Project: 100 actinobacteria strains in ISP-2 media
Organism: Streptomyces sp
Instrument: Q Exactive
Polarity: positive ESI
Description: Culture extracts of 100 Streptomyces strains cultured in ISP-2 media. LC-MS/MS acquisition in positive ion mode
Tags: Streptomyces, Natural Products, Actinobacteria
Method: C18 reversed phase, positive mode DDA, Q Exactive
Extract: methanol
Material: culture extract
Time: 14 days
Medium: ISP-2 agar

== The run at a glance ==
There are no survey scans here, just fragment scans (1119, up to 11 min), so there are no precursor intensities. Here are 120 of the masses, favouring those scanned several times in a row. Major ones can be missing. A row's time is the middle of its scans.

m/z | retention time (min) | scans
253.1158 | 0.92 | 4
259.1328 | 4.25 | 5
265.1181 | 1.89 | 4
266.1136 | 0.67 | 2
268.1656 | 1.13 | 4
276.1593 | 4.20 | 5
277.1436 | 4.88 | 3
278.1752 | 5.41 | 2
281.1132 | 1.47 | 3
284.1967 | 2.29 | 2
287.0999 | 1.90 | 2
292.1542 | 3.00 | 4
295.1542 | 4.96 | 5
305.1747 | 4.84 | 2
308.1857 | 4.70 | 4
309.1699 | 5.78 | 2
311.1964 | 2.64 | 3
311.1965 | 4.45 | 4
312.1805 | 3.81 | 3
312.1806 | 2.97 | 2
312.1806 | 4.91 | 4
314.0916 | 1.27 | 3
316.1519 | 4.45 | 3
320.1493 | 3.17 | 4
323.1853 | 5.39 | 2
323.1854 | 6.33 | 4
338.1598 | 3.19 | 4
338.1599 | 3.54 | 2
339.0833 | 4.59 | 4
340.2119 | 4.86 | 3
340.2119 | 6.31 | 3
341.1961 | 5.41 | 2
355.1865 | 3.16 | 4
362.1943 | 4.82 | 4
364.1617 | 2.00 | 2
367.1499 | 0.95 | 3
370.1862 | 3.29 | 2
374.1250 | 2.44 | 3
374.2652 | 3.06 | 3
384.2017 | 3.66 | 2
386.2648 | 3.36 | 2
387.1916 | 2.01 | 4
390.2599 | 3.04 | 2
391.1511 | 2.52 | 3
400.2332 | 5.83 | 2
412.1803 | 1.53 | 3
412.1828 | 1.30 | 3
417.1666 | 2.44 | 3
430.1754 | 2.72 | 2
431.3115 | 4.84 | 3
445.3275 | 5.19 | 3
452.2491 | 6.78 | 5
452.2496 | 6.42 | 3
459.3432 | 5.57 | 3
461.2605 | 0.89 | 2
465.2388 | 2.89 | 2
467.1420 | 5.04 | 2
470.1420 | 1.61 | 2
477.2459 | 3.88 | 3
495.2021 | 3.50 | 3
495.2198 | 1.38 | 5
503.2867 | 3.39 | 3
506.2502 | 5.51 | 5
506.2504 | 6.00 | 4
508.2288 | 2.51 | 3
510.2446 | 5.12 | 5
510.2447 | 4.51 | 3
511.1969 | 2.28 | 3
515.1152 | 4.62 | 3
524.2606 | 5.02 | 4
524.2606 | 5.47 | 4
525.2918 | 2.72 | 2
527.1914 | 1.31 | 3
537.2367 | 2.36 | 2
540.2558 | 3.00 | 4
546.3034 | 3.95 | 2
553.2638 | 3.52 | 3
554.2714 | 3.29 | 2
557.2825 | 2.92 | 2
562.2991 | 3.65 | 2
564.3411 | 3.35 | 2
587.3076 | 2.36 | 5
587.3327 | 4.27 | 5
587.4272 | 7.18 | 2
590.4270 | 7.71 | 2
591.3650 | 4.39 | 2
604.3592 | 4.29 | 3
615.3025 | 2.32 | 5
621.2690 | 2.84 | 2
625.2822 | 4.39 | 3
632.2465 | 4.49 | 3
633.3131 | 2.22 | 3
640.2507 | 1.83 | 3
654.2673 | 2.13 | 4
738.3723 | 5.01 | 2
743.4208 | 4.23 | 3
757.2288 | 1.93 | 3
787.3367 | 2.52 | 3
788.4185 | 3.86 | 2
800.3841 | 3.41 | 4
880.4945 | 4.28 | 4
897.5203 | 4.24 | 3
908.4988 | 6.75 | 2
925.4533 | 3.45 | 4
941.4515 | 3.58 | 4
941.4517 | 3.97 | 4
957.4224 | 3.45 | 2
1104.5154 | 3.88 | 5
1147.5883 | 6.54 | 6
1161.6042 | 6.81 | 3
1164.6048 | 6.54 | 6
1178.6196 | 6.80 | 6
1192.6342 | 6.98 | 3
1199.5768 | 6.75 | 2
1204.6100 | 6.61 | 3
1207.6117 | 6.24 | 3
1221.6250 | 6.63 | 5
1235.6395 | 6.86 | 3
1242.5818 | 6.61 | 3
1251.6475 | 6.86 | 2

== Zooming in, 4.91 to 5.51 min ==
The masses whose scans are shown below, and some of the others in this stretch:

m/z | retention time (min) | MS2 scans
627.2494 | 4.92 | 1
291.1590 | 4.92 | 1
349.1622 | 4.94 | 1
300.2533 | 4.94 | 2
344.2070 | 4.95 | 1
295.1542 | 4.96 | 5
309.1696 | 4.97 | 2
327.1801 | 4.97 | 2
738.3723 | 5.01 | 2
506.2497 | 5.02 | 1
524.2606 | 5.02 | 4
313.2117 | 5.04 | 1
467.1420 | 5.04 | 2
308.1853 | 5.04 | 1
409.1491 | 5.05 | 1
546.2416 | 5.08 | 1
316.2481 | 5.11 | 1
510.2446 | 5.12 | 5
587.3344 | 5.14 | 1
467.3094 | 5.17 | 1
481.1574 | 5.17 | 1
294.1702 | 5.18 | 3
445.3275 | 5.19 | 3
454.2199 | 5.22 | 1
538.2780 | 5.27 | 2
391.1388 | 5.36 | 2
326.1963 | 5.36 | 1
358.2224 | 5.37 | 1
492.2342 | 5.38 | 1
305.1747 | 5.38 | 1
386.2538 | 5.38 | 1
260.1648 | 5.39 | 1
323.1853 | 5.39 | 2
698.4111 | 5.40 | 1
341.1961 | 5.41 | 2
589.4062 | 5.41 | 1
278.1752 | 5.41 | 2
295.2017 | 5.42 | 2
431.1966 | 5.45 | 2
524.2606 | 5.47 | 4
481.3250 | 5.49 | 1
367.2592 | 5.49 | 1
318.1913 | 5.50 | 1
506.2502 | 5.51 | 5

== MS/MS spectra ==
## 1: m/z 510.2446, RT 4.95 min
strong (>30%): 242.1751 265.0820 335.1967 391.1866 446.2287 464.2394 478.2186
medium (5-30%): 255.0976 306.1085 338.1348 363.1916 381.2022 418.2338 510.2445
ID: Likely formula C24H35N3O9 ([M+H]+, ion C24H36N3O9+). Confidence 0.83.
Annotated peaks:
  m/z 242.1751 C13H24NO3+
  m/z 255.0976 C11H15N2O5+
  m/z 265.0820 C12H13N2O5+
  m/z 306.1085 C14H16N3O5+
  m/z 335.1967 C18H27N2O4+ (C6H9NO5 lost)
  m/z 338.1348 C15H20N3O6+ (C9H16O3 lost)
  m/z 363.1916 C19H27N2O5+ (C5H9NO4 lost)
  m/z 381.2022 C19H29N2O6+ (C5H7NO3 lost)
  m/z 391.1866 C20H27N2O6+ (C4H9NO3 lost)
  m/z 418.2338 C22H32N3O5+ (C2H4O4 lost)
  m/z 446.2287 C23H32N3O6+ (CH2O2 + H2O lost)
  m/z 464.2394 C23H34N3O7+ (CH2O2 lost)
  m/z 478.2186 C23H32N3O8+ (CH4O lost)
  m/z 510.2445 precursor

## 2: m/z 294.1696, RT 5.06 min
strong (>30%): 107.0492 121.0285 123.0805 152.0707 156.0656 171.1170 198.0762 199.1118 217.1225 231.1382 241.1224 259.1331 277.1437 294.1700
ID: The ion is C16H24NO4+. Confidence 1.00.
Annotated peaks:
  m/z 107.0492 C7H7O+ (C9H17NO3 lost)
  m/z 121.0285 C7H5O2+ (C9H19NO2 lost)
  m/z 123.0805 C8H11O+ (C8H13NO3 lost)
  m/z 152.0707 C8H10NO2+ (C8H14O2 lost)
  m/z 156.0656 C7H10NO3+ (C9H14O lost)
  m/z 171.1170 C13H15+ (C3H9NO4 lost)
  m/z 198.0762 C9H12NO4+ (C7H12 lost)
  m/z 199.1118 C14H15O+
  m/z 217.1225 C14H17O2+ (C2H7NO2 lost)
  m/z 231.1382 C15H19O2+ (CH5NO2 lost)
  m/z 241.1224 C16H17O2+ (2 H2O + NH3 lost)
  m/z 259.1331 C16H19O3+ (H2O + NH3 lost)
  m/z 277.1437 C16H21O4+ (NH3 lost)
  m/z 294.1700 precursor

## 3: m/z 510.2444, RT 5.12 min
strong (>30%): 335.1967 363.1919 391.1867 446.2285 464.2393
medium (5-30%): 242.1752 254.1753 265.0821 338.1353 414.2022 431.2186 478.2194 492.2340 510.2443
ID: Likely formula C24H35N3O9 ([M+H]+, ion C24H36N3O9+). Confidence 0.80. Class: Carboxylic acids and derivatives.
Annotated peaks:
  m/z 242.1752 C13H24NO3+
  m/z 254.1753 C14H24NO3+
  m/z 265.0821 C12H13N2O5+
  m/z 335.1967 C18H27N2O4+ (C6H9NO5 lost)
  m/z 338.1353 C15H20N3O6+ (C9H16O3 lost)
  m/z 363.1919 C19H27N2O5+ (C5H9NO4 lost)
  m/z 391.1867 C20H27N2O6+ (C4H9NO3 lost)
  m/z 414.2022 C22H28N3O5+
  m/z 431.2186 C23H31N2O6+ (CH5NO3 lost)
  m/z 446.2285 C23H32N3O6+ (CH2O2 + H2O lost)
  m/z 464.2393 C23H34N3O7+ (CH2O2 lost)
  m/z 478.2194 C23H32N3O8+ (CH4O lost)
  m/z 492.2340 C24H34N3O8+ (H2O lost)
  m/z 510.2443 precursor

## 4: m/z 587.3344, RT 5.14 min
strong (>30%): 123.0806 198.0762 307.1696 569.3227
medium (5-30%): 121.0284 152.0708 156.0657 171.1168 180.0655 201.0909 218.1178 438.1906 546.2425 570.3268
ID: Precursor loses H2O to 569.3227. Low-mass fragments fit 171.1168 C13H15+, 156.0657 C7H10NO3+, 152.0708 C8H10NO2+, 123.0806 C8H11O+.

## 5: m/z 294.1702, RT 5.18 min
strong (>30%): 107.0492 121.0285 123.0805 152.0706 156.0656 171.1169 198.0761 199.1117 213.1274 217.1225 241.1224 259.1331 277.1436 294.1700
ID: The ion is C16H24NO4+. Confidence 1.00.
Annotated peaks:
  m/z 107.0492 C7H7O+ (C9H17NO3 lost)
  m/z 121.0285 C7H5O2+ (C9H19NO2 lost)
  m/z 123.0805 C8H11O+ (C8H13NO3 lost)
  m/z 152.0706 C8H10NO2+ (C8H14O2 lost)
  m/z 156.0656 C7H10NO3+ (C9H14O lost)
  m/z 171.1169 C13H15+ (C3H9NO4 lost)
  m/z 198.0761 C9H12NO4+ (C7H12 lost)
  m/z 199.1117 C14H15O+
  m/z 213.1274 C15H17O+
  m/z 217.1225 C14H17O2+ (C2H7NO2 lost)
  m/z 241.1224 C16H17O2+ (2 H2O + NH3 lost)
  m/z 259.1331 C16H19O3+ (H2O + NH3 lost)
  m/z 277.1436 C16H21O4+ (NH3 lost)
  m/z 294.1700 precursor

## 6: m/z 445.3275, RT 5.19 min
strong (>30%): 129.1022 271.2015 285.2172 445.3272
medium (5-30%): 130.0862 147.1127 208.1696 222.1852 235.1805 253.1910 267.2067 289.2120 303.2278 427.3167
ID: Likely formula C23H44N2O6 ([M+H]+, ion C23H45N2O6+). Confidence 1.00. Class: Carboxylic acids and derivatives.
Annotated peaks:
  m/z 129.1022 C6H13N2O+
  m/z 130.0862 C6H12NO2+
  m/z 147.1127 C6H15N2O2+
  m/z 208.1696 C13H22NO+
  m/z 222.1852 C14H24NO+
  m/z 235.1805 C14H23N2O+
  m/z 253.1910 C14H25N2O2+ (C9H20O4 lost)
  m/z 267.2067 C15H27N2O2+ (C8H18O4 lost)
  m/z 271.2015 C14H27N2O3+ (C9H18O3 lost)
  m/z 285.2172 C15H29N2O3+ (C8H16O3 lost)
  m/z 289.2120 C14H29N2O4+ (C9H16O2 lost)
  m/z 303.2278 C15H31N2O4+ (C8H14O2 lost)
  m/z 427.3167 C23H43N2O5+ (H2O lost)
  m/z 445.3272 precursor

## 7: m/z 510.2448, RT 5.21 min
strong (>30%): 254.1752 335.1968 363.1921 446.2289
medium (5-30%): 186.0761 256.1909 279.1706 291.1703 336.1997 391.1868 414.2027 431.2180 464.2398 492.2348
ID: Likely formula C24H35N3O9 ([M+H]+, ion C24H36N3O9+). Confidence 0.82. Class: Carboxylic acids and derivatives.
Annotated peaks:
  m/z 186.0761 C8H12NO4+
  m/z 254.1752 C14H24NO3+
  m/z 256.1909 C14H26NO3+
  m/z 279.1706 C15H23N2O3+
  m/z 291.1703 C16H23N2O3+
  m/z 335.1968 C18H27N2O4+ (C6H9NO5 lost)
  m/z 363.1921 C19H27N2O5+ (C5H9NO4 lost)
  m/z 391.1868 C20H27N2O6+ (C4H9NO3 lost)
  m/z 414.2027 C22H28N3O5+
  m/z 431.2180 C23H31N2O6+ (CH5NO3 lost)
  m/z 446.2289 C23H32N3O6+ (CH2O2 + H2O lost)
  m/z 464.2398 C23H34N3O7+ (CH2O2 lost)
  m/z 492.2348 C24H34N3O8+ (H2O lost)

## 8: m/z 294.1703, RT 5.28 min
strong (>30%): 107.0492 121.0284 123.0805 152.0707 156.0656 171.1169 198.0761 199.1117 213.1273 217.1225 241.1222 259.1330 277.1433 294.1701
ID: The ion is C16H24NO4+. Confidence 1.00.
Annotated peaks:
  m/z 107.0492 C7H7O+ (C9H17NO3 lost)
  m/z 121.0284 C7H5O2+ (C9H19NO2 lost)
  m/z 123.0805 C8H11O+ (C8H13NO3 lost)
  m/z 152.0707 C8H10NO2+ (C8H14O2 lost)
  m/z 156.0656 C7H10NO3+ (C9H14O lost)
  m/z 171.1169 C13H15+ (C3H9NO4 lost)
  m/z 198.0761 C9H12NO4+ (C7H12 lost)
  m/z 199.1117 C14H15O+
  m/z 213.1273 C15H17O+
  m/z 217.1225 C14H17O2+ (C2H7NO2 lost)
  m/z 241.1222 C16H17O2+ (2 H2O + NH3 lost)
  m/z 259.1330 C16H19O3+ (H2O + NH3 lost)
  m/z 277.1433 C16H21O4+ (NH3 lost)
  m/z 294.1701 precursor

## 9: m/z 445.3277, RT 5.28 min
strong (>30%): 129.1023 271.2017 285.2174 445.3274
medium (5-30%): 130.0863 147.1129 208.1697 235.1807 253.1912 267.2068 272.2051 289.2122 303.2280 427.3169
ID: Likely formula C23H44N2O6 ([M+H]+, ion C23H45N2O6+). Confidence 1.00. Class: Carboxylic acids and derivatives.
Annotated peaks:
  m/z 129.1023 C6H13N2O+
  m/z 130.0863 C6H12NO2+
  m/z 147.1129 C6H15N2O2+
  m/z 208.1697 C13H22NO+
  m/z 235.1807 C14H23N2O+
  m/z 253.1912 C14H25N2O2+ (C9H20O4 lost)
  m/z 267.2068 C15H27N2O2+ (C8H18O4 lost)
  m/z 271.2017 C14H27N2O3+ (C9H18O3 lost)
  m/z 285.2174 C15H29N2O3+ (C8H16O3 lost)
  m/z 289.2122 C14H29N2O4+ (C9H16O2 lost)
  m/z 303.2280 C15H31N2O4+ (C8H14O2 lost)
  m/z 427.3169 C23H43N2O5+ (H2O lost)
  m/z 445.3274 precursor

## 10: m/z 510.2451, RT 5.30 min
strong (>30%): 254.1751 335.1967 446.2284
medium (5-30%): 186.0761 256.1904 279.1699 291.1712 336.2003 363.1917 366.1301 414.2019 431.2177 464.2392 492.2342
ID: Likely formula C24H35N3O9 ([M+H]+, ion C24H36N3O9+). Confidence 0.83. Class: Carboxylic acids and derivatives.
Annotated peaks:
  m/z 186.0761 C8H12NO4+
  m/z 254.1751 C14H24NO3+
  m/z 256.1904 C14H26NO3+
  m/z 279.1699 C15H23N2O3+
  m/z 291.1712 C16H23N2O3+
  m/z 335.1967 C18H27N2O4+ (C6H9NO5 lost)
  m/z 363.1917 C19H27N2O5+ (C5H9NO4 lost)
  m/z 366.1301 C16H20N3O7+ (C8H16O2 lost)
  m/z 414.2019 C22H28N3O5+
  m/z 431.2177 C23H31N2O6+ (CH5NO3 lost)
  m/z 446.2284 C23H32N3O6+ (CH2O2 + H2O lost)
  m/z 464.2392 C23H34N3O7+ (CH2O2 lost)
  m/z 492.2342 C24H34N3O8+ (H2O lost)

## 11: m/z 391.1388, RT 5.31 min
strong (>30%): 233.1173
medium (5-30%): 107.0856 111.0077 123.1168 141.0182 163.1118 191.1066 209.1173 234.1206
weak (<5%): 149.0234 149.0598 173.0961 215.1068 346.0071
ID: Likely formula C20H22O8 ([M+H]+, ion C20H23O8+). Confidence 0.86.
Annotated peaks:
  m/z 107.0856 C8H11+
  m/z 111.0077 C5H3O3+
  m/z 123.1168 C9H15+
  m/z 141.0182 C6H5O4+
  m/z 149.0598 C9H9O2+
  m/z 163.1118 C11H15O+
  m/z 191.1066 C12H15O2+
  m/z 209.1173 C12H17O3+ (C8H6O5 lost)
  m/z 215.1068 C14H15O2+ (C6H8O6 lost)
  m/z 233.1173 C14H17O3+ (C6H6O5 lost)

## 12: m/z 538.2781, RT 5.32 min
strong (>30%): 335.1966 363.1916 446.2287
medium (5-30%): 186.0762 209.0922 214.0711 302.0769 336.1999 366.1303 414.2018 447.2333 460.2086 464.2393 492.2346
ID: Tentative formulas, best first: C24H45NO10P+, score 0.29.

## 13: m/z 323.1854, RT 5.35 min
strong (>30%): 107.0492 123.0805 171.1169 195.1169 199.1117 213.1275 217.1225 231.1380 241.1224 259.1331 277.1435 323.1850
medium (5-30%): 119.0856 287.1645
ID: Likely formula C18H26O5 ([M+H]+, ion C18H27O5+). Confidence 0.90.
Annotated peaks:
  m/z 107.0492 C7H7O+
  m/z 119.0856 C9H11+
  m/z 123.0805 C8H11O+
  m/z 171.1169 C13H15+ (C5H12O5 lost)
  m/z 195.1169 C15H15+
  m/z 213.1275 C15H17O+
  m/z 217.1225 C14H17O2+ (C4H10O3 lost)
  m/z 231.1380 C15H19O2+ (C3H8O3 lost)
  m/z 241.1224 C16H17O2+
  m/z 259.1331 C16H19O3+
  m/z 277.1435 C16H21O4+ (C2H6O lost)
  m/z 287.1645 C18H23O3+ (2 H2O lost)
  m/z 323.1850 precursor

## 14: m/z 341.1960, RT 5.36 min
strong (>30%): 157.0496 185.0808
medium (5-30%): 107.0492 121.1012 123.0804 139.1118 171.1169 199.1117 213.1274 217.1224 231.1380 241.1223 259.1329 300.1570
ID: Tentative composition C18H29O6+. Confidence 0.56.
Annotated peaks:
  m/z 107.0492 C7H7O+
  m/z 121.1012 C9H13+
  m/z 123.0804 C8H11O+
  m/z 139.1118 C9H15O+
  m/z 157.0496 C7H9O4+ (C11H20O2 lost)
  m/z 171.1169 C13H15+
  m/z 185.0808 C9H13O4+ (C9H16O2 lost)
  m/z 213.1274 C15H17O+
  m/z 231.1380 C15H19O2+
  m/z 241.1223 C16H17O2+
  m/z 259.1329 C16H19O3+
  m/z 300.1570 C15H24O6+•

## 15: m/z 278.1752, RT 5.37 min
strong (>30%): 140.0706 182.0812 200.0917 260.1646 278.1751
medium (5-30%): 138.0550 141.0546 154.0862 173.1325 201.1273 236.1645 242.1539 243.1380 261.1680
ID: The ion is C16H24NO3+. Confidence 1.00.
Annotated peaks:
  m/z 138.0550 C7H8NO2+ (C9H16O lost)
  m/z 140.0706 C7H10NO2+ (C9H14O lost)
  m/z 141.0546 C7H9O3+ (C9H15N lost)
  m/z 154.0862 C8H12NO2+ (C8H12O lost)
  m/z 173.1325 C13H17+ (C3H7NO3 lost)
  m/z 182.0812 C9H12NO3+ (C7H12 lost)
  m/z 201.1273 C14H17O+ (C2H7NO2 lost)
  m/z 236.1645 C14H22NO2+ (C2H2O lost)
  m/z 242.1539 C16H20NO+ (2 H2O lost)
  m/z 243.1380 C16H19O2+ (H2O + NH3 lost)
  m/z 260.1646 C16H22NO2+ (H2O lost)
  m/z 278.1751 precursor

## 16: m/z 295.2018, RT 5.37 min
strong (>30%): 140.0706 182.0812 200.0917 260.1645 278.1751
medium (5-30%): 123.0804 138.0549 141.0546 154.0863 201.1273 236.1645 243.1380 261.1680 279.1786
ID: Likely formula C16H23NO3 ([M+NH4]+, ion C16H27N2O3+). Confidence 0.86.
Annotated peaks:
  m/z 123.0804 C8H11O+ (C8H16N2O2 lost)
  m/z 138.0549 C7H8NO2+ (C9H19NO lost)
  m/z 140.0706 C7H10NO2+ (C9H17NO lost)
  m/z 141.0546 C7H9O3+ (C9H18N2 lost)
  m/z 154.0863 C8H12NO2+ (C8H15NO lost)
  m/z 182.0812 C9H12NO3+ (C7H15N lost)
  m/z 201.1273 C14H17O+
  m/z 236.1645 C14H22NO2+ (C2H5NO lost)
  m/z 260.1645 C16H22NO2+ (H2O + NH3 lost)
  m/z 278.1751 C16H24NO3+ (NH3 lost)

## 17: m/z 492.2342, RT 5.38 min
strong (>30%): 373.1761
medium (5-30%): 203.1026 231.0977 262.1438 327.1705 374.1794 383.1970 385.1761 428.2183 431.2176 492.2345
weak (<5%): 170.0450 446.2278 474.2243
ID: Likely formula C24H33N3O8 ([M+H]+, ion C24H34N3O8+). Confidence 0.88. Class: Carboxylic acids and derivatives.
Annotated peaks:
  m/z 203.1026 C8H15N2O4+
  m/z 231.0977 C9H15N2O5+
  m/z 262.1438 C15H20NO3+
  m/z 327.1705 C19H23N2O3+ (C5H11NO5 lost)
  m/z 373.1761 C20H25N2O5+ (C4H9NO3 lost)
  m/z 383.1970 C22H27N2O4+ (C2H7NO4 lost)
  m/z 385.1761 C21H25N2O5+ (C3H9NO3 lost)
  m/z 428.2183 C23H30N3O5+ (CH2O2 + H2O lost)
  m/z 431.2176 C23H31N2O6+ (CH3NO2 lost)
  m/z 492.2345 precursor

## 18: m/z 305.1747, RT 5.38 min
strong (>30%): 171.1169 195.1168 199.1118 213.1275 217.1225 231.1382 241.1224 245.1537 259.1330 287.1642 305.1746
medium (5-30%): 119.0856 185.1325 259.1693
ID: Elutes with scan 13, and together they fit one molecule, C18H26O5, as [M+H]+ there and [M+H-H2O]+ here. That would make the ion C18H25O4+.
Annotated peaks:
  m/z 119.0856 C9H11+ (C9H14O4 lost)
  m/z 171.1169 C13H15+ (C5H10O4 lost)
  m/z 185.1325 C14H17+ (C4H8O4 lost)
  m/z 195.1168 C15H15+
  m/z 199.1118 C14H15O+ (C4H10O3 lost)
  m/z 213.1275 C15H17O+ (C3H8O3 lost)
  m/z 217.1225 C14H17O2+ (C4H8O2 lost)
  m/z 231.1382 C15H19O2+ (C3H6O2 lost)
  m/z 241.1224 C16H17O2+
  m/z 245.1537 C16H21O2+ (C2H4O2 lost)
  m/z 259.1330 C16H19O3+ (C2H6O lost)
  m/z 259.1693 C17H23O2+ (CH2O2 lost)
  m/z 287.1642 C18H23O3+ (H2O lost)
  m/z 305.1746 precursor

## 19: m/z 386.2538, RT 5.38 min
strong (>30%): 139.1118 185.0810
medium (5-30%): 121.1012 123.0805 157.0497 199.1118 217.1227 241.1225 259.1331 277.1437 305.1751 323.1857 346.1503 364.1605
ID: Likely formula C20H32O6 ([M+NH4]+, ion C20H36NO6+). Confidence 0.84.
Annotated peaks:
  m/z 121.1012 C9H13+
  m/z 123.0805 C8H11O+
  m/z 139.1118 C9H15O+
  m/z 157.0497 C7H9O4+
  m/z 185.0810 C9H13O4+
  m/z 199.1118 C14H15O+
  m/z 305.1751 C18H25O4+
  m/z 323.1857 C18H27O5+

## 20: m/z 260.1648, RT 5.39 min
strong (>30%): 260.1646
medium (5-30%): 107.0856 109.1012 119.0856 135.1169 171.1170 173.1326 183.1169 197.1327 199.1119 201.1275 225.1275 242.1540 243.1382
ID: Elutes with scan 16, and the two masses fit one molecule, C16H23NO3, as [M+NH4]+ there and [M+H-H2O]+ here. The ion is then C16H22NO2+.
Annotated peaks:
  m/z 107.0856 C8H11+ (C8H11NO2 lost)
  m/z 109.1012 C8H13+ (C8H9NO2 lost)
  m/z 119.0856 C9H11+ (C7H11NO2 lost)
  m/z 135.1169 C10H15+ (C6H7NO2 lost)
  m/z 171.1170 C13H15+ (C3H7NO2 lost)
  m/z 173.1326 C13H17+ (C3H5NO2 lost)
  m/z 183.1169 C14H15+ (C2H7NO2 lost)
  m/z 197.1327 C15H17+ (CH5NO2 lost)
  m/z 199.1119 C14H15O+ (C2H7NO lost)
  m/z 201.1275 C14H17O+ (C2H5NO lost)
  m/z 225.1275 C16H17O+ (H2O + NH3 lost)
  m/z 242.1540 C16H20NO+ (H2O lost)
  m/z 243.1382 C16H19O2+ (NH3 lost)
  m/z 260.1646 precursor

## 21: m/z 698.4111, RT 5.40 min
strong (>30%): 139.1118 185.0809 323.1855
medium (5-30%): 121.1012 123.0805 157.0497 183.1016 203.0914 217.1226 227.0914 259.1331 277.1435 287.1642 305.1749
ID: Tentative formulas, best first: C36H60NO12+, score 0.61. If right, neutral C36H56O12, [M+NH4]+. If C36H60NO12+: assigned ions: 323.1855 C18H27O5+, 305.1749 C18H25O4+, 287.1642 C18H23O3+, 277.1435 C16H21O4+, 259.1331 C16H19O3+, 227.0914 C11H15O5+, 217.1226 C14H17O2+, 203.0914 C9H15O5+, 185.0809 C9H13O4+, 183.1016 C10H15O3+, 157.0497 C7H9O4+, 139.1118 C9H15O+, 123.0805 C8H11O+, 121.1012 C9H13+.

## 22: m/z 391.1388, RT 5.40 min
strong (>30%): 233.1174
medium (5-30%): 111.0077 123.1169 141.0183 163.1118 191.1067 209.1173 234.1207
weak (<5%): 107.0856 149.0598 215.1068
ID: Likely formula C20H22O8 ([M+H]+, ion C20H23O8+). Confidence 0.86.
Annotated peaks:
  m/z 111.0077 C5H3O3+
  m/z 123.1169 C9H15+
  m/z 141.0183 C6H5O4+
  m/z 163.1118 C11H15O+
  m/z 191.1067 C12H15O2+
  m/z 209.1173 C12H17O3+ (C8H6O5 lost)
  m/z 233.1174 C14H17O3+ (C6H6O5 lost)

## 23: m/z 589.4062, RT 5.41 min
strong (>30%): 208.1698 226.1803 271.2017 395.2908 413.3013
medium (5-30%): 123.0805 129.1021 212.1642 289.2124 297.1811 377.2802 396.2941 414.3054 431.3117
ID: Likely formula C30H56N2O9 ([M+H]+, ion C30H57N2O9+). Confidence 0.70. Class: Carboxylic acids and derivatives.
Annotated peaks:
  m/z 123.0805 C8H11O+
  m/z 129.1021 C6H13N2O+
  m/z 208.1698 C13H22NO+
  m/z 212.1642 C12H22NO2+
  m/z 226.1803 C13H24NO2+
  m/z 271.2017 C14H27N2O3+
  m/z 289.2124 C14H29N2O4+
  m/z 297.1811 C15H25N2O4+
  m/z 395.2908 C22H39N2O4+ (C8H18O5 lost)
  m/z 413.3013 C22H41N2O5+ (C8H16O4 lost)
  m/z 431.3117 C22H43N2O6+ (C8H14O3 lost)

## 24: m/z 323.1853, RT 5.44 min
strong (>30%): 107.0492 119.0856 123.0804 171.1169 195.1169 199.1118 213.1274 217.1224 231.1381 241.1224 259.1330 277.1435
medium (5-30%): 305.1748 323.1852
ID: Likely formula C18H26O5 ([M+H]+, ion C18H27O5+). Confidence 0.90.
Annotated peaks:
  m/z 107.0492 C7H7O+
  m/z 119.0856 C9H11+
  m/z 123.0804 C8H11O+
  m/z 171.1169 C13H15+ (C5H12O5 lost)
  m/z 195.1169 C15H15+
  m/z 213.1274 C15H17O+
  m/z 217.1224 C14H17O2+ (C4H10O3 lost)
  m/z 231.1381 C15H19O2+ (C3H8O3 lost)
  m/z 241.1224 C16H17O2+
  m/z 259.1330 C16H19O3+
  m/z 277.1435 C16H21O4+ (C2H6O lost)
  m/z 305.1748 C18H25O4+ (H2O lost)
  m/z 323.1852 precursor

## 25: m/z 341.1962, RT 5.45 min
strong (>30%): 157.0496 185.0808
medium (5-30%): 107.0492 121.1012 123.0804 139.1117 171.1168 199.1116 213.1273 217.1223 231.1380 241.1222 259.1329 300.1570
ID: Tentative composition C18H29O6+. Confidence 0.56.
Annotated peaks:
  m/z 107.0492 C7H7O+
  m/z 121.1012 C9H13+
  m/z 123.0804 C8H11O+
  m/z 139.1117 C9H15O+
  m/z 157.0496 C7H9O4+ (C11H20O2 lost)
  m/z 171.1168 C13H15+
  m/z 185.0808 C9H13O4+ (C9H16O2 lost)
  m/z 213.1273 C15H17O+
  m/z 231.1380 C15H19O2+
  m/z 241.1222 C16H17O2+
  m/z 259.1329 C16H19O3+
  m/z 300.1570 C15H24O6+•

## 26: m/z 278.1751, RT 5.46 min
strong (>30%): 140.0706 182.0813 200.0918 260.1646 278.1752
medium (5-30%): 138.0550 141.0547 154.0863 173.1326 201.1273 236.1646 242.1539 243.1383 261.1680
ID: Elutes with scan 16, and together they fit one molecule, C16H23NO3, as [M+NH4]+ there and [M+H]+ here. So this ion is probably C16H24NO3+.
Annotated peaks:
  m/z 138.0550 C7H8NO2+ (C9H16O lost)
  m/z 140.0706 C7H10NO2+ (C9H14O lost)
  m/z 141.0547 C7H9O3+ (C9H15N lost)
  m/z 154.0863 C8H12NO2+ (C8H12O lost)
  m/z 173.1326 C13H17+ (C3H7NO3 lost)
  m/z 182.0813 C9H12NO3+ (C7H12 lost)
  m/z 201.1273 C14H17O+ (C2H7NO2 lost)
  m/z 236.1646 C14H22NO2+ (C2H2O lost)
  m/z 242.1539 C16H20NO+ (2 H2O lost)
  m/z 243.1383 C16H19O2+ (H2O + NH3 lost)
  m/z 260.1646 C16H22NO2+ (H2O lost)
  m/z 278.1752 precursor

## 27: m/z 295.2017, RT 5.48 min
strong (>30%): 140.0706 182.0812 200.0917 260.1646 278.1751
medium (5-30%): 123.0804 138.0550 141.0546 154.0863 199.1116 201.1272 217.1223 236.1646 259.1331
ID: Likely formula C16H23NO3 ([M+NH4]+, ion C16H27N2O3+). Confidence 0.86.
Annotated peaks:
  m/z 123.0804 C8H11O+ (C8H16N2O2 lost)
  m/z 138.0550 C7H8NO2+ (C9H19NO lost)
  m/z 140.0706 C7H10NO2+ (C9H17NO lost)
  m/z 141.0546 C7H9O3+ (C9H18N2 lost)
  m/z 154.0863 C8H12NO2+ (C8H15NO lost)
  m/z 182.0812 C9H12NO3+ (C7H15N lost)
  m/z 199.1116 C14H15O+
  m/z 201.1272 C14H17O+
  m/z 217.1223 C14H17O2+
  m/z 236.1646 C14H22NO2+ (C2H5NO lost)
  m/z 260.1646 C16H22NO2+ (H2O + NH3 lost)
  m/z 278.1751 C16H24NO3+ (NH3 lost)

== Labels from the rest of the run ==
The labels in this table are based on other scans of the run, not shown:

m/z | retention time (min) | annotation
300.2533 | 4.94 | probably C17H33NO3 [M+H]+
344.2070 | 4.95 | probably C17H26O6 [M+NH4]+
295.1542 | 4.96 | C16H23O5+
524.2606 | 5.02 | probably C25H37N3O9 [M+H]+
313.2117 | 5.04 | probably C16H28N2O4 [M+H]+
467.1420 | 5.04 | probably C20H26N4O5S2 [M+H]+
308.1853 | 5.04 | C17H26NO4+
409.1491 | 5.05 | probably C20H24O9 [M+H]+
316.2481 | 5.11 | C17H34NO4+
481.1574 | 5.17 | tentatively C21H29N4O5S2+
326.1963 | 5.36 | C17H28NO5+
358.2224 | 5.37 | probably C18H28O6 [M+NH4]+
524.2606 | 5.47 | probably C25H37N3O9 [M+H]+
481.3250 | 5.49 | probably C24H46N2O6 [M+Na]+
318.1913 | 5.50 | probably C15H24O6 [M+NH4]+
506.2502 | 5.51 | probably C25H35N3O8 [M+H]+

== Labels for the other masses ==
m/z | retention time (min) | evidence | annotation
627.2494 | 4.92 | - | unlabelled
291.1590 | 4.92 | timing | probably [M+H-2H2O]+ of the molecule that gives 344.2070 (C17H26O6)
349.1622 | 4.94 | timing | probably [M+Na]+ of the molecule that gives 344.2070 (C17H26O6)
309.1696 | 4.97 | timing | probably [M+H-H2O]+ of the molecule that gives 344.2070 (C17H26O6)
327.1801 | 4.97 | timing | probably [M+H]+ of the molecule that gives 344.2070 (C17H26O6)
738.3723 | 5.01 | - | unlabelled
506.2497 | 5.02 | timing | probably [M+H-H2O]+ of the molecule that gives 524.2606 (C25H37N3O9)
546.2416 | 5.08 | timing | probably [M+Na]+ of the molecule that gives 524.2606 (C25H37N3O9)
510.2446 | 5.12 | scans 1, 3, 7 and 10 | probably C24H35N3O9 [M+H]+
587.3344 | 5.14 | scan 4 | unlabelled
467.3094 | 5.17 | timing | probably [M+Na]+ of the molecule that gives 445.3275 (C23H44N2O6)
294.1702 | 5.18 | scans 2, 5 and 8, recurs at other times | C16H24NO4+ (perhaps background, or a peak's tail)
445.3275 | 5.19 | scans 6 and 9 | probably C23H44N2O6 [M+H]+
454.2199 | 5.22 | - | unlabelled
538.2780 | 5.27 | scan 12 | unlabelled
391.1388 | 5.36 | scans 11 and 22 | probably C20H22O8 [M+H]+
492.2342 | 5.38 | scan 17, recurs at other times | probably C24H33N3O8 [M+H]+ (perhaps background, or a peak's tail)
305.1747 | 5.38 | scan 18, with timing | probably [M+H-2H2O]+ of the molecule that gives 358.2224 (C18H28O6)
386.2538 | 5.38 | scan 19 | probably C20H32O6 [M+NH4]+
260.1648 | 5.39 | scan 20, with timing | probably [M+H-H2O]+ of the molecule that gives 295.2017 (C16H23NO3)
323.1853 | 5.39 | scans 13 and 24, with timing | probably [M+H-H2O]+ of the molecule that gives 358.2224 (C18H28O6)
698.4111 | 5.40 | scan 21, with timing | probably [2M+NH4]+ of the molecule that gives 358.2224 (C18H28O6)
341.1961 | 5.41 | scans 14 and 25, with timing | probably [M+H]+ of the molecule that gives 358.2224 (C18H28O6)
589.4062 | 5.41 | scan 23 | probably C30H56N2O9 [M+H]+
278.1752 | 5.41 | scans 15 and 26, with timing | probably [M+H]+ of the molecule that gives 295.2017 (C16H23NO3)
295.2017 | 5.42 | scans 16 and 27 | probably C16H23NO3 [M+NH4]+
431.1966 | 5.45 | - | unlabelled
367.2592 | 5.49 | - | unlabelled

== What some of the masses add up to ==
- At 4.95 min, 5 masses probably come from one molecule, C17H26O6: 344.2070 [M+NH4]+, 327.1801 [M+H]+, 349.1622 [M+Na]+, 309.1696 [M+H-H2O]+ and 291.1590 [M+H-2H2O]+.
- At 5.02 min, 3 masses probably come from one molecule, C25H37N3O9: 524.2606 [M+H]+, 546.2416 [M+Na]+ and 506.2497 [M+H-H2O]+.
- At 5.19 min, 2 masses probably come from one molecule, C23H44N2O6: 445.3275 [M+H]+ and 467.3094 [M+Na]+.
- At 5.37 min, 5 masses probably come from one molecule, C18H28O6: 358.2224 [M+NH4]+, 341.1961 [M+H]+, 323.1853 [M+H-H2O]+, 305.1747 [M+H-2H2O]+ and 698.4111 [2M+NH4]+.
- At 5.42 min, 3 masses probably come from one molecule, C16H23NO3: 295.2017 [M+NH4]+, 278.1752 [M+H]+ and 260.1648 [M+H-H2O]+.